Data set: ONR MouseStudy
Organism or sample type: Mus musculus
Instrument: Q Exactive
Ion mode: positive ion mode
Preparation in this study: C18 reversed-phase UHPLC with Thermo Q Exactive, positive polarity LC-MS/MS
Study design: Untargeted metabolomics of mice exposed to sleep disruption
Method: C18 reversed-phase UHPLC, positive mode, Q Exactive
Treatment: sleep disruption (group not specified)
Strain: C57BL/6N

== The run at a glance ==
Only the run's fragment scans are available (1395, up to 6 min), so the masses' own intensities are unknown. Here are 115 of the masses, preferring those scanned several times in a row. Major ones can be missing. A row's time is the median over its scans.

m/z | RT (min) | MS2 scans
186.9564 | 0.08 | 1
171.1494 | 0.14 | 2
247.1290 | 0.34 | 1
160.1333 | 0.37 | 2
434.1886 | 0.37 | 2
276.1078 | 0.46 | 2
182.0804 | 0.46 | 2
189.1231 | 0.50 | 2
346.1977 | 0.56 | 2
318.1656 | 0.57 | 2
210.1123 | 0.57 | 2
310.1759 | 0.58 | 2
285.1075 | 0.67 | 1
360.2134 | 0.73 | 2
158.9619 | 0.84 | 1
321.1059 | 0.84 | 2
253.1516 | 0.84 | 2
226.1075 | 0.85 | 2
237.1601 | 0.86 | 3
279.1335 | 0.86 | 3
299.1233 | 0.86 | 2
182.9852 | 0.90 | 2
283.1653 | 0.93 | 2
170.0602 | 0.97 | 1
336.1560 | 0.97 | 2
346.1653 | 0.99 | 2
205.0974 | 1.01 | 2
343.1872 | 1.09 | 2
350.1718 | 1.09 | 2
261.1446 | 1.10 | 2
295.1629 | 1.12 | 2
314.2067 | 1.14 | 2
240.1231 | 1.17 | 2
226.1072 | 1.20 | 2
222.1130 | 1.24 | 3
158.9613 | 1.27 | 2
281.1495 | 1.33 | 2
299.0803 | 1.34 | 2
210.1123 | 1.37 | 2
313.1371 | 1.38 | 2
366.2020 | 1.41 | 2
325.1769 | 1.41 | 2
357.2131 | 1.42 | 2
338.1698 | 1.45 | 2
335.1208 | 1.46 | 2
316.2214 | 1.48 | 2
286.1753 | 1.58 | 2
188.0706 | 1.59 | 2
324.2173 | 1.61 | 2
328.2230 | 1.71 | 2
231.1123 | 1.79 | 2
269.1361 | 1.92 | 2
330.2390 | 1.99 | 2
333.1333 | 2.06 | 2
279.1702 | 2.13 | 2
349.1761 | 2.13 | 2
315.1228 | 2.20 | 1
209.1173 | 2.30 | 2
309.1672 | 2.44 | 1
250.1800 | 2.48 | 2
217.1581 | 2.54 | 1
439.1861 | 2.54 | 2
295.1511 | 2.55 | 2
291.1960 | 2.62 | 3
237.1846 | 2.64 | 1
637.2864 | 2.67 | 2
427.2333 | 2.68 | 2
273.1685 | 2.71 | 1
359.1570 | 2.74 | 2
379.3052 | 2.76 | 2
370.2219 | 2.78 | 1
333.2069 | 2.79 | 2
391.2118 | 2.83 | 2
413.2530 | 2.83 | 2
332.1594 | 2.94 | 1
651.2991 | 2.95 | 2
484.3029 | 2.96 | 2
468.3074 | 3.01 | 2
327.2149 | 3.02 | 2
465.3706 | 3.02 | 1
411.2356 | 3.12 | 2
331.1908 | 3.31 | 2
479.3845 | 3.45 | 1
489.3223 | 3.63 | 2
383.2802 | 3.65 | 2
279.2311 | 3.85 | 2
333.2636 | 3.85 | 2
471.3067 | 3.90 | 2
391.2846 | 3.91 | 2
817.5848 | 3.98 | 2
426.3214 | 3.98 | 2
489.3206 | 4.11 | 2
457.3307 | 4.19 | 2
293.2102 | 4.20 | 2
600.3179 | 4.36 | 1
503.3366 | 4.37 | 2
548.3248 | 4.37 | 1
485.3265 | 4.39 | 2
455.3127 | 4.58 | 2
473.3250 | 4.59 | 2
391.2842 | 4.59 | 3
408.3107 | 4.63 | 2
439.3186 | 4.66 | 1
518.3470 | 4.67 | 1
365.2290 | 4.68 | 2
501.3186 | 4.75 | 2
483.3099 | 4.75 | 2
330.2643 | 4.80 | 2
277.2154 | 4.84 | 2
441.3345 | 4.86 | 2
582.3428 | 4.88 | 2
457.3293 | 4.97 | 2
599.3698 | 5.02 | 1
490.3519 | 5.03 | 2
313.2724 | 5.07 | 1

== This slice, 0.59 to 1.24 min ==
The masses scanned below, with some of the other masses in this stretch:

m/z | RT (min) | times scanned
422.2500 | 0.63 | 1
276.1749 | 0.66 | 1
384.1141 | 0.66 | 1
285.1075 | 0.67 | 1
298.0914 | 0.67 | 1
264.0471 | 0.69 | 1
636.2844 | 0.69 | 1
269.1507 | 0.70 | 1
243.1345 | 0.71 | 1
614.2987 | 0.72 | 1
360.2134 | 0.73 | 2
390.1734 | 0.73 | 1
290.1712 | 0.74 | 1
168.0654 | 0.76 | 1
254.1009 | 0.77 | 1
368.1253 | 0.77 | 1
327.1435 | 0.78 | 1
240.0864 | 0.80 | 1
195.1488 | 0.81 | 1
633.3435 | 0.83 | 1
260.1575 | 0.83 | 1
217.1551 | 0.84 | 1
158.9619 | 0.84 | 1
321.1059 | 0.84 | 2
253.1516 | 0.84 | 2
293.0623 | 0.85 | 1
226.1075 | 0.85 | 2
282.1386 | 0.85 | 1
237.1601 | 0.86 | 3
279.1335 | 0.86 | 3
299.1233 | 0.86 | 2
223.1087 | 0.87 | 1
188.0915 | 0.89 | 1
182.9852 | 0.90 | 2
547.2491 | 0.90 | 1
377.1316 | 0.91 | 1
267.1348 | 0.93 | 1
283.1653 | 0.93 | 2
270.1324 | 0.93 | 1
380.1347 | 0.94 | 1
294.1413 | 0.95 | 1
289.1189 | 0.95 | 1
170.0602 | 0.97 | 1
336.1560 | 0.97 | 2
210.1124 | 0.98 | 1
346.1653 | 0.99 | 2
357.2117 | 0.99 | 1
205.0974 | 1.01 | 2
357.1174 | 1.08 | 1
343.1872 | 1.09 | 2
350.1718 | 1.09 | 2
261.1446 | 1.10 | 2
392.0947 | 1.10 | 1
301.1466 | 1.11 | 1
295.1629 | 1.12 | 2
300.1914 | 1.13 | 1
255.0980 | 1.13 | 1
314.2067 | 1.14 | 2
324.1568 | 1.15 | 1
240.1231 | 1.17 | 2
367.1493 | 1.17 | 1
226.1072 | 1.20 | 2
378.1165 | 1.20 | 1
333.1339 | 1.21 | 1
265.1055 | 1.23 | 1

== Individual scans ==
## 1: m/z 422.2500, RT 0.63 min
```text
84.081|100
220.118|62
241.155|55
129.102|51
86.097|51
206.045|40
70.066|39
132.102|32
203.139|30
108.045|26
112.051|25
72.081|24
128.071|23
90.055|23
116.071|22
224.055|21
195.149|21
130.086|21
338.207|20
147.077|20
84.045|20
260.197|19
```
Tentative composition C18H36N3O8+. This spectrum alone may not be enough to confirm it. Confidence 0.67.
Annotated peaks: 70.066: C4H8N+; 72.081: C4H10N+; 84.045: C4H6NO+; 84.081: C5H10N+; 86.097: C5H12N+; 90.055: C3H8NO2+; 108.045: C6H6NO+; 112.051: C4H6N3O+; 116.071: C5H10NO2+; 128.071: C6H10NO2+; 129.102: C6H13N2O+; 130.086: C6H12NO2+; 132.102: C6H14NO2+; 147.077: C5H11N2O3+; 195.149: C11H19N2O+; 203.139: C9H19N2O3+; 206.045: C10H8NO4+; 220.118: C9H18NO5+; 224.055: C10H10NO5+; 241.155: C12H21N2O3+; 260.197: C12H26N3O3+; 338.207: C17H28N3O4+

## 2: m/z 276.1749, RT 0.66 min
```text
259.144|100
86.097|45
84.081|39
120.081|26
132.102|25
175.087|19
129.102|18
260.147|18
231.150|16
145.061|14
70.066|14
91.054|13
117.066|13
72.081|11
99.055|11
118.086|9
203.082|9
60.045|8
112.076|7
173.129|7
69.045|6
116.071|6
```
By mass alone: 120.081 C8H10N+, 118.086 C5H12NO2+, 116.071 C5H10NO2+, 99.055 C4H7N2O+, 91.054 C7H7+, 86.097 C5H12N+, 84.081 C5H10N+, 72.081 C4H10N+, 70.066 C4H8N+, 69.045 C3H5N2+, 60.045 C2H6NO+. Possible markers: 120.081 (phenylalanine immonium), 86.097 (leucine or isoleucine immonium), 84.081 (lysine or pipecolate immonium).

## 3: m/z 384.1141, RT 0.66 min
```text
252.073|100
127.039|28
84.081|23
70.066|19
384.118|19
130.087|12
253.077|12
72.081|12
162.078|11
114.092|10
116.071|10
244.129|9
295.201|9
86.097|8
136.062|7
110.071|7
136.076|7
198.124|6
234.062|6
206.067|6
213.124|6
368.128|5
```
[M+H]+ of C14H17N5O8, probably S-N6-succinyladenosine, O=C(O)CC(Nc1ncnc2c1ncn2C1OC(CO)C(O)C1O)C(=O)O. Confidence 0.89. Class: Purine nucleosides.
Annotated peaks: 70.066: C4H8N+; 72.081: C4H10N+; 84.081: C5H10N+; 86.097: C5H12N+; 110.071: C5H8N3+; 114.092: C6H12NO+; 116.071: C5H10NO2+; 127.039: C6H7O3+; 130.087: C6H12NO2+; 136.062: C5H6N5+ protonated adenine; 136.076: C8H10NO+; 162.078: C7H8N5+; 206.067: C8H8N5O2+; 252.073: C9H10N5O4+ from *n1cnc2c(NC(CC(=O)O)C(=O)O)ncnc21; 384.118: precursor
Ranked candidates for C14H17N5O8 [M+H]+: S-N6-succinyladenosine, O=C(O)CC(Nc1ncnc2c1ncn2C1OC(CO)C(O)C1O)C(=O)O (89%); other (11%)

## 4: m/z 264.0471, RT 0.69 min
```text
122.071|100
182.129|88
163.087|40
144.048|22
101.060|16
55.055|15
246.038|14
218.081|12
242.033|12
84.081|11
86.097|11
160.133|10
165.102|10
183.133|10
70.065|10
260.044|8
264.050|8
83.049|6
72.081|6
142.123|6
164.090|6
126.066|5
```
Tentative composition C10H11NNaO6+.

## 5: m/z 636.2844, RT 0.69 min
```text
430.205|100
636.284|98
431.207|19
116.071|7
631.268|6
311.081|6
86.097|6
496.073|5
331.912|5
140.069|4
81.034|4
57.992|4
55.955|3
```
By mass alone: 116.071 C5H10NO2+, 86.097 C5H12N+.

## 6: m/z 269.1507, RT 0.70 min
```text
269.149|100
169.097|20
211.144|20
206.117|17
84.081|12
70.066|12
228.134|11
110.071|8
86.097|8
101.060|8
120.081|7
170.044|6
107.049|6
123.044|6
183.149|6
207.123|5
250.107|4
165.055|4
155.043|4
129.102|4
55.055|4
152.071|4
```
Tentative composition C13H21N2O4+. This scan alone may not settle the call. Confidence 0.60.
Annotated peaks: 55.055: C4H7+; 70.066: C4H8N+; 84.081: C5H10N+; 86.097: C5H12N+; 101.060: C5H9O2+; 107.049: C7H7O+; 120.081: C8H10N+; 123.044: C7H7O2+; 129.102: C6H13N2O+; 152.071: C8H10NO2+; 165.055: C9H9O3+; 169.097: C8H13N2O2+; 170.044: C7H8NO4+ (C6H13N lost); 183.149: C10H19N2O+ (C3H2O3 lost); 206.117: C12H16NO2+ (CH5NO2 lost); 211.144: C11H19N2O2+ (C2H2O2 lost); 269.149: precursor

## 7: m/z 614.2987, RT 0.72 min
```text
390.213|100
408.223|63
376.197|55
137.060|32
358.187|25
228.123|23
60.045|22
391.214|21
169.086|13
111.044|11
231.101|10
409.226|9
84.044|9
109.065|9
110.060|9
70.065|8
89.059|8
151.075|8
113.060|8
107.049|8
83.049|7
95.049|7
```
By mass alone: 89.059 C4H9O2+, 84.044 C4H6NO+, 70.065 C4H8N+, 60.045 C2H6NO+.

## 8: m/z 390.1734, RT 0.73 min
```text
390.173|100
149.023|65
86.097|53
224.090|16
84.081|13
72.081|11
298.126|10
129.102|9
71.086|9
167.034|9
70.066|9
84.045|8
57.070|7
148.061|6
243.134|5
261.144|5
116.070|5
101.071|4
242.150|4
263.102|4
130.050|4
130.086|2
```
Tentative composition C17H28NO9+. This spectrum alone may not be enough to confirm it. Confidence 0.57.
Annotated peaks: 57.070: C4H9+; 71.086: C5H11+; 149.023: C8H5O3+; 167.034: C8H7O4+; 390.173: precursor

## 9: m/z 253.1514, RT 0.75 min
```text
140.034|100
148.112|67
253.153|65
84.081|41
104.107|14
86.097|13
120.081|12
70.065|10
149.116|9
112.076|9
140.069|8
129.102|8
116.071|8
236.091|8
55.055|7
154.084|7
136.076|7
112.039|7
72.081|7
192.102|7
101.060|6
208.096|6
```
Likely formula C11H22N2O3 ([M+Na]+, ion C11H22N2NaO3+). Confidence 0.91.
Annotated peaks: 55.055: C4H7+; 70.065: C4H8N+; 72.081: C4H10N+; 84.081: C5H10N+; 86.097: C5H12N+; 101.060: C5H9O2+; 104.107: C5H14NO+; 112.039: C5H6NO2+; 112.076: C6H10NO+; 116.071: C5H10NO2+; 120.081: C8H10N+; 129.102: C6H13N2O+; 136.076: C8H10NO+; 140.069: C5H11NNaO2+; 148.112: C10H14N+; 154.084: C6H13NNaO2+ (C5H9NO lost); 253.153: precursor

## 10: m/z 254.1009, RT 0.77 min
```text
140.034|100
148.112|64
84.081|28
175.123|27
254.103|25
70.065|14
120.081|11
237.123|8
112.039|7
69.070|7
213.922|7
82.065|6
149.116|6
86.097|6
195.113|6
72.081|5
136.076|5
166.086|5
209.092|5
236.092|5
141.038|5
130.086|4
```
Likely formula C12H15NO5 ([M+H]+, ion C12H16NO5+). Confidence 0.86.
Annotated peaks: 69.070: C5H9+; 70.065: C4H8N+; 72.081: C4H10N+; 82.065: C5H8N+; 84.081: C5H10N+; 86.097: C5H12N+; 112.039: C5H6NO2+; 120.081: C8H10N+; 130.086: C6H12NO2+; 136.076: C8H10NO+; 140.034: C6H6NO3+; 148.112: C10H14N+; 166.086: C9H12NO2+ (C3H4O3 lost); 236.092: C12H14NO4+ (H2O lost); 254.103: precursor

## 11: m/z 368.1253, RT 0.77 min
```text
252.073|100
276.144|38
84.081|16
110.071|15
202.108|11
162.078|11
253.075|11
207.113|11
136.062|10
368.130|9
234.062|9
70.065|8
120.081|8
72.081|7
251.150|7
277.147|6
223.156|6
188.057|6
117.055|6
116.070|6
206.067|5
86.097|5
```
By mass alone: 120.081 C8H10N+, 117.055 C5H9O3+, 116.070 C5H10NO2+, 86.097 C5H12N+, 84.081 C5H10N+, 72.081 C4H10N+, 70.065 C4H8N+. Possible markers: 84.081 (lysine or pipecolate immonium).

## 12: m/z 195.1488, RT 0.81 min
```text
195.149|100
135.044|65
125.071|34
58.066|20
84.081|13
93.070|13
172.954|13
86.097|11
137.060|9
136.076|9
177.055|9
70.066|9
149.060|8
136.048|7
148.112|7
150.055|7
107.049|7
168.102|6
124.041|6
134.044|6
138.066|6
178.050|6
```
Tentative composition C11H19N2O+. Confidence 0.84.
Annotated peaks: 58.066: C3H8N+; 70.066: C4H8N+; 84.081: C5H10N+; 86.097: C5H12N+; 93.070: C7H9+; 107.049: C7H7O+ (C4H12N2 lost); 125.071: C6H9N2O+ (C5H10 lost); 136.076: C8H10NO+ (C3H9N lost); 148.112: C10H14N+ (CH5NO lost); 195.149: precursor

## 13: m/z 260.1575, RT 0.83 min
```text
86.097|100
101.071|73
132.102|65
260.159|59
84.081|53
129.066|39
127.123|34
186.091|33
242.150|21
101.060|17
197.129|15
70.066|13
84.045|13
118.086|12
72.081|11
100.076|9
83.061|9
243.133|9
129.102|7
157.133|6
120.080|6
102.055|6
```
By mass alone: 118.086 C5H12NO2+, 86.097 C5H12N+, 72.081 C4H10N+. Possible markers: 86.097 (leucine or isoleucine immonium).

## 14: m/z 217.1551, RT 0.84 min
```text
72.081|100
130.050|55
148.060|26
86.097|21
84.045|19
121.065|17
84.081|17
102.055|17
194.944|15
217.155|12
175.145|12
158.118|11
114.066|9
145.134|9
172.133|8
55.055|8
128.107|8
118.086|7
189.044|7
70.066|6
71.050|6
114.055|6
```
Likely formula C10H20N2O3 ([M+H]+, ion C10H21N2O3+). Confidence 0.88.
Annotated peaks: 55.055: C4H7+; 70.066: C4H8N+; 71.050: C4H7O+; 72.081: C4H10N+; 84.045: C4H6NO+; 84.081: C5H10N+; 86.097: C5H12N+; 102.055: C4H8NO2+; 114.055: C5H8NO2+; 118.086: C5H12NO2+ (C5H9NO lost); 121.065: C8H9O+; 128.107: C7H14NO+ (C3H7NO2 lost); 130.050: C5H8NO3+ (C5H13N lost); 145.134: C7H17N2O+ (C3H4O2 lost); 158.118: C8H16NO2+ (C2H5NO lost); 172.133: C9H18NO2+ (CH3NO lost); 175.145: C8H19N2O2+ (C2H2O lost); 217.155: precursor

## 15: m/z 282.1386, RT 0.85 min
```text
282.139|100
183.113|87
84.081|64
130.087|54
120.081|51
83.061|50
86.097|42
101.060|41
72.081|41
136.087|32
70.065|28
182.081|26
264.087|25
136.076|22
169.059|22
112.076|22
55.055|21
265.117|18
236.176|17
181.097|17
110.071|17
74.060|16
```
Tentative composition C12H20N5OS+. Another ion of the same compound would help confirm this. Confidence 0.71.
Annotated peaks: 55.055: C4H7+; 70.065: C4H8N+; 72.081: C4H10N+; 74.060: C3H8NO+; 83.061: C4H7N2+; 84.081: C5H10N+; 86.097: C5H12N+; 110.071: C5H8N3+; 112.076: C6H10NO+; 120.081: C8H10N+; 136.076: C8H10NO+; 136.087: C7H10N3+; 181.097: C7H11N5O+•; 282.139: precursor

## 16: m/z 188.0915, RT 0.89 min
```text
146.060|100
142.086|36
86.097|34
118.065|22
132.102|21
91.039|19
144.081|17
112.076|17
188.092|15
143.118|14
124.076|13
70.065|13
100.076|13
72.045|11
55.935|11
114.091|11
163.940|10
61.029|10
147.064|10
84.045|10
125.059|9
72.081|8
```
Likely formula C8H13NO4 ([M+H]+, ion C8H14NO4+). Confidence 0.89.
Annotated peaks: 61.029: C2H5O2+; 70.065: C4H8N+; 72.045: C3H6NO+; 72.081: C4H10N+; 84.045: C4H6NO+; 86.097: C5H12N+; 91.039: C3H7O3+ (C5H7NO lost); 100.076: C5H10NO+ (C3H4O3 lost); 112.076: C6H10NO+ (C2H4O3 lost); 114.091: C6H12NO+ (C2H2O3 lost); 124.076: C7H10NO+ (CH2O2 + H2O lost); 125.059: C7H9O2+ (CH5NO2 lost); 132.102: C6H14NO2+ (C2O2 lost); 142.086: C7H12NO2+ (CH2O2 lost); 188.092: precursor

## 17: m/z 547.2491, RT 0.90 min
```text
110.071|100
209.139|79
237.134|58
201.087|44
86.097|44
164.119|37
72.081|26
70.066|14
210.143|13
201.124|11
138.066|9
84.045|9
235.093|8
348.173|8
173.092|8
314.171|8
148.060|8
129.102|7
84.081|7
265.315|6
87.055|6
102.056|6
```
Likely formula C25H34N6O8 ([M+H]+, ion C25H35N6O8+). Confidence 0.85.
Annotated peaks: 70.066: C4H8N+; 72.081: C4H10N+; 84.045: C4H6NO+; 84.081: C5H10N+; 86.097: C5H12N+; 87.055: C3H7N2O+; 102.056: C4H8NO2+; 110.071: C5H8N3+; 129.102: C6H13N2O+; 138.066: C6H8N3O+; 148.060: C5H10NO4+; 164.119: C9H14N3+; 173.092: C7H13N2O3+; 201.124: C9H17N2O3+; 314.171: C14H24N3O5+
Ranked candidates for C25H34N6O8 [M+H]+: CC(C)C(NC(=O)C(N)Cc1cnc[nH]1)C(=O)NC(CCC(=O)O)C(=O)NC(Cc1ccc(O)cc1)C(=O)O (in silico) (15%); CC(C)C(NC(=O)C(N)Cc1cnc[nH]1)C(=O)NC(Cc1ccc(O)cc1)C(=O)NC(CCC(=O)O)C(=O)O (in silico) (3%); other (82%)

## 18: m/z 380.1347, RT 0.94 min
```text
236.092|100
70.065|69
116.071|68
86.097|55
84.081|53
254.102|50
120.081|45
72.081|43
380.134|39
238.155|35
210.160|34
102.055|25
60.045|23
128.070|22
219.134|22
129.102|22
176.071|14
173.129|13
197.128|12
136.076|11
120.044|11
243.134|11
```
Tentative composition C18H22NO8+. This scan alone may not settle the call. Confidence 0.65.
Annotated peaks: 60.045: C2H6NO+; 70.065: C4H8N+; 72.081: C4H10N+; 84.081: C5H10N+; 86.097: C5H12N+; 102.055: C4H8NO2+; 116.071: C5H10NO2+; 120.044: C7H6NO+; 120.081: C8H10N+; 128.070: C6H10NO2+; 136.076: C8H10NO+; 176.071: C10H10NO2+; 236.092: C12H14NO4+; 254.102: C12H16NO5+; 380.134: precursor

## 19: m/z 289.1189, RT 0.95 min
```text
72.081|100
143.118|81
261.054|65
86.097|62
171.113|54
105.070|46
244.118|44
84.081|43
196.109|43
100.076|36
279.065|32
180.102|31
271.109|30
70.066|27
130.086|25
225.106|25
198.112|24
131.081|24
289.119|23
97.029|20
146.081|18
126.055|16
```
Likely formula C15H16N2O4 ([M+H]+, ion C15H17N2O4+). This scan alone may not settle the call. Confidence 0.73.
Annotated peaks: 70.066: C4H8N+; 72.081: C4H10N+; 84.081: C5H10N+; 86.097: C5H12N+; 97.029: C5H5O2+; 100.076: C5H10NO+; 105.070: C8H9+; 126.055: C6H8NO2+; 130.086: C6H12NO2+; 131.081: C5H11N2O2+; 146.081: C6H12NO3+; 180.102: C10H14NO2+; 271.109: C15H15N2O3+ (H2O lost); 289.119: precursor
Ranked candidates for C15H16N2O4 [M+H]+: Apaziquone, Cn1c(C=CCO)c(CO)c2c1C(=O)C=C(N1CC1)C2=O (18%); other (82%)

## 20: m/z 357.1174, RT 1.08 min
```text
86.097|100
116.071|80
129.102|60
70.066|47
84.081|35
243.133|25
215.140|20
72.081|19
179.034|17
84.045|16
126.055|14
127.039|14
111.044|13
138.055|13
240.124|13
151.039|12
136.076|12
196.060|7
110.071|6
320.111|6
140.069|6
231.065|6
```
By mass alone: 116.071 C5H10NO2+, 86.097 C5H12N+, 84.081 C5H10N+, 84.045 C4H6NO+, 72.081 C4H10N+, 70.066 C4H8N+. Possible markers: 86.097 (leucine or isoleucine immonium), 84.081 (lysine or pipecolate immonium), 84.045 (glutamate or glutamine fragment).

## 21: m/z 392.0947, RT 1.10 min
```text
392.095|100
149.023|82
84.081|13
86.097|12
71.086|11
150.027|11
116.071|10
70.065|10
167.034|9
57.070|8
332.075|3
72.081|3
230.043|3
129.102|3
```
Tentative composition C16H19NNaO9+. Another ion of the same compound would help confirm this. Confidence 0.72.
Annotated peaks: 57.070: C4H9+; 70.065: C4H8N+; 71.086: C5H11+; 72.081: C4H10N+; 84.081: C5H10N+; 86.097: C5H12N+; 116.071: C5H10NO2+; 149.023: C8H5O3+; 167.034: C8H7O4+; 332.075: C14H15NNaO7+ (C2H4O2 lost); 392.095: precursor

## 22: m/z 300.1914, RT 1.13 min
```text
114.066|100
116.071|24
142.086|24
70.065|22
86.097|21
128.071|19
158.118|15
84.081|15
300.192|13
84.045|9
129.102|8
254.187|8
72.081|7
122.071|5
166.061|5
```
Likely formula C14H25N3O4 ([M+H]+, ion C14H26N3O4+). This scan alone may not settle the call. Confidence 0.83.
Annotated peaks: 70.065: C4H8N+; 72.081: C4H10N+; 84.045: C4H6NO+; 84.081: C5H10N+; 86.097: C5H12N+; 114.066: C4H8N3O+; 122.071: C6H8N3+; 128.071: C6H10NO2+; 129.102: C6H13N2O+; 142.086: C7H12NO2+; 158.118: C8H16NO2+; 254.187: C13H24N3O2+ (CH2O2 lost); 300.192: precursor
Ranked candidates for C14H25N3O4 [M+H]+: Ala-Ile-Pro, CCC(C)C(NC(=O)C(C)N)C(=O)N1CCCC1C(=O)O (11%); other (89%)

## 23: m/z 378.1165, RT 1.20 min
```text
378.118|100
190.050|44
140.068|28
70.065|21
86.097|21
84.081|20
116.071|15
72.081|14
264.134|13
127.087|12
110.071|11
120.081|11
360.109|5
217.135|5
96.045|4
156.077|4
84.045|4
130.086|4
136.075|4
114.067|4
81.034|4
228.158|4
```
By mass alone: 120.081 C8H10N+, 116.071 C5H10NO2+, 86.097 C5H12N+, 84.081 C5H10N+, 84.045 C4H6NO+, 81.034 C5H5O+, 72.081 C4H10N+, 70.065 C4H8N+. Possible markers: 120.081 (phenylalanine immonium), 86.097 (leucine or isoleucine immonium), 84.081 (lysine or pipecolate immonium).

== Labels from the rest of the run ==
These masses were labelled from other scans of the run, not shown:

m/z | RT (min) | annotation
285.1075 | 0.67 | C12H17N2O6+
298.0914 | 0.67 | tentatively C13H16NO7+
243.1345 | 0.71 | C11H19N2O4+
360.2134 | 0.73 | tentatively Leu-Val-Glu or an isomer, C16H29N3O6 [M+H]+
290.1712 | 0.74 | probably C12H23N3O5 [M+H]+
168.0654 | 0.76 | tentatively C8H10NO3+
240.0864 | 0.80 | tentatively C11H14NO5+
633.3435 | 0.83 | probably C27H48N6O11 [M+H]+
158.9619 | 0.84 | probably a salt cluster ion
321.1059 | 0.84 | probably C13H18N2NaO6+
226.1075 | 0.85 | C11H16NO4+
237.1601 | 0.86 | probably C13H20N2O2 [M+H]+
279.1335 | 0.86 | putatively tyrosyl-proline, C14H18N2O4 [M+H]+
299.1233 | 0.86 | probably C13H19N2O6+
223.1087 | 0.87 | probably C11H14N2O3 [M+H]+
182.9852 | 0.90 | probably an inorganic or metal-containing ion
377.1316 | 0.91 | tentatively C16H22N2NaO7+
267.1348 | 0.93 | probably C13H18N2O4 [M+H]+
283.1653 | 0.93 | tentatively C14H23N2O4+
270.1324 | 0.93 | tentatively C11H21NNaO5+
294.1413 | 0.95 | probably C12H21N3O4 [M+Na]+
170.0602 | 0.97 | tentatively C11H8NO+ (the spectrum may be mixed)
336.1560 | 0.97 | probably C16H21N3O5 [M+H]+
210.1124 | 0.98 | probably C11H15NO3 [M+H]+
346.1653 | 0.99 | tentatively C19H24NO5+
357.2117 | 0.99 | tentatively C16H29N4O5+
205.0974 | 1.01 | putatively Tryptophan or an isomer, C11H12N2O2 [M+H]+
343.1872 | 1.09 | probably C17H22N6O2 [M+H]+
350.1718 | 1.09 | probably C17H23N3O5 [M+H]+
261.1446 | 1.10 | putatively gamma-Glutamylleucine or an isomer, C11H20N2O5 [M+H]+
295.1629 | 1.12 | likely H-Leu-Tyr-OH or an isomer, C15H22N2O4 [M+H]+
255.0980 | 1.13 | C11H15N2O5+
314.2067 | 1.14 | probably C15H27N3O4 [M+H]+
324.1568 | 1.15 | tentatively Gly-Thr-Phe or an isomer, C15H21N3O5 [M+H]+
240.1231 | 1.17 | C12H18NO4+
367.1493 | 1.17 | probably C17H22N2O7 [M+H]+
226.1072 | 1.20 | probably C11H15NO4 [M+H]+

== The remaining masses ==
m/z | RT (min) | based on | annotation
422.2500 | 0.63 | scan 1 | tentatively C18H36N3O8+
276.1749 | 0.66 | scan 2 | unassigned
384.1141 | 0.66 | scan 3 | likely S-N6-succinyladenosine, C14H17N5O8 [M+H]+
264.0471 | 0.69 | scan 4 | tentatively C10H11NNaO6+
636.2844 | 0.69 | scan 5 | unassigned
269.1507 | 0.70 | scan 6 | tentatively C13H21N2O4+
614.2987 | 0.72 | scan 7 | unassigned
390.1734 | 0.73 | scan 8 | tentatively C17H28NO9+
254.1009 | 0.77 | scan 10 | probably C12H15NO5 [M+H]+
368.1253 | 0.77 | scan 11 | unassigned
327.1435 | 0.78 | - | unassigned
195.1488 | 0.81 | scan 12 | tentatively C11H19N2O+
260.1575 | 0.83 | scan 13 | unassigned
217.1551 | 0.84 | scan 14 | probably C10H20N2O3 [M+H]+
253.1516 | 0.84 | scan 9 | probably C11H22N2O3 [M+Na]+
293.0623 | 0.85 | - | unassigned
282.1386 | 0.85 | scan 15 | tentatively C12H20N5OS+
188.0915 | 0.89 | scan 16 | probably C8H13NO4 [M+H]+
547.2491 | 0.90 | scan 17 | probably C25H34N6O8 [M+H]+
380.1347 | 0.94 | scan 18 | tentatively C18H22NO8+
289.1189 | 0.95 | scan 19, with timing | probably C15H16N2O4 [M+H]+, though it may just be [M+Na]+ of the molecule that gives 267.1348 (C13H18N2O4)
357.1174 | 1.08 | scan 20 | unassigned
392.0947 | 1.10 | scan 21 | tentatively C16H19NNaO9+
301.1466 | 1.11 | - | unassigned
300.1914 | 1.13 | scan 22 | probably C14H25N3O4 [M+H]+
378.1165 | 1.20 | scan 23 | unassigned
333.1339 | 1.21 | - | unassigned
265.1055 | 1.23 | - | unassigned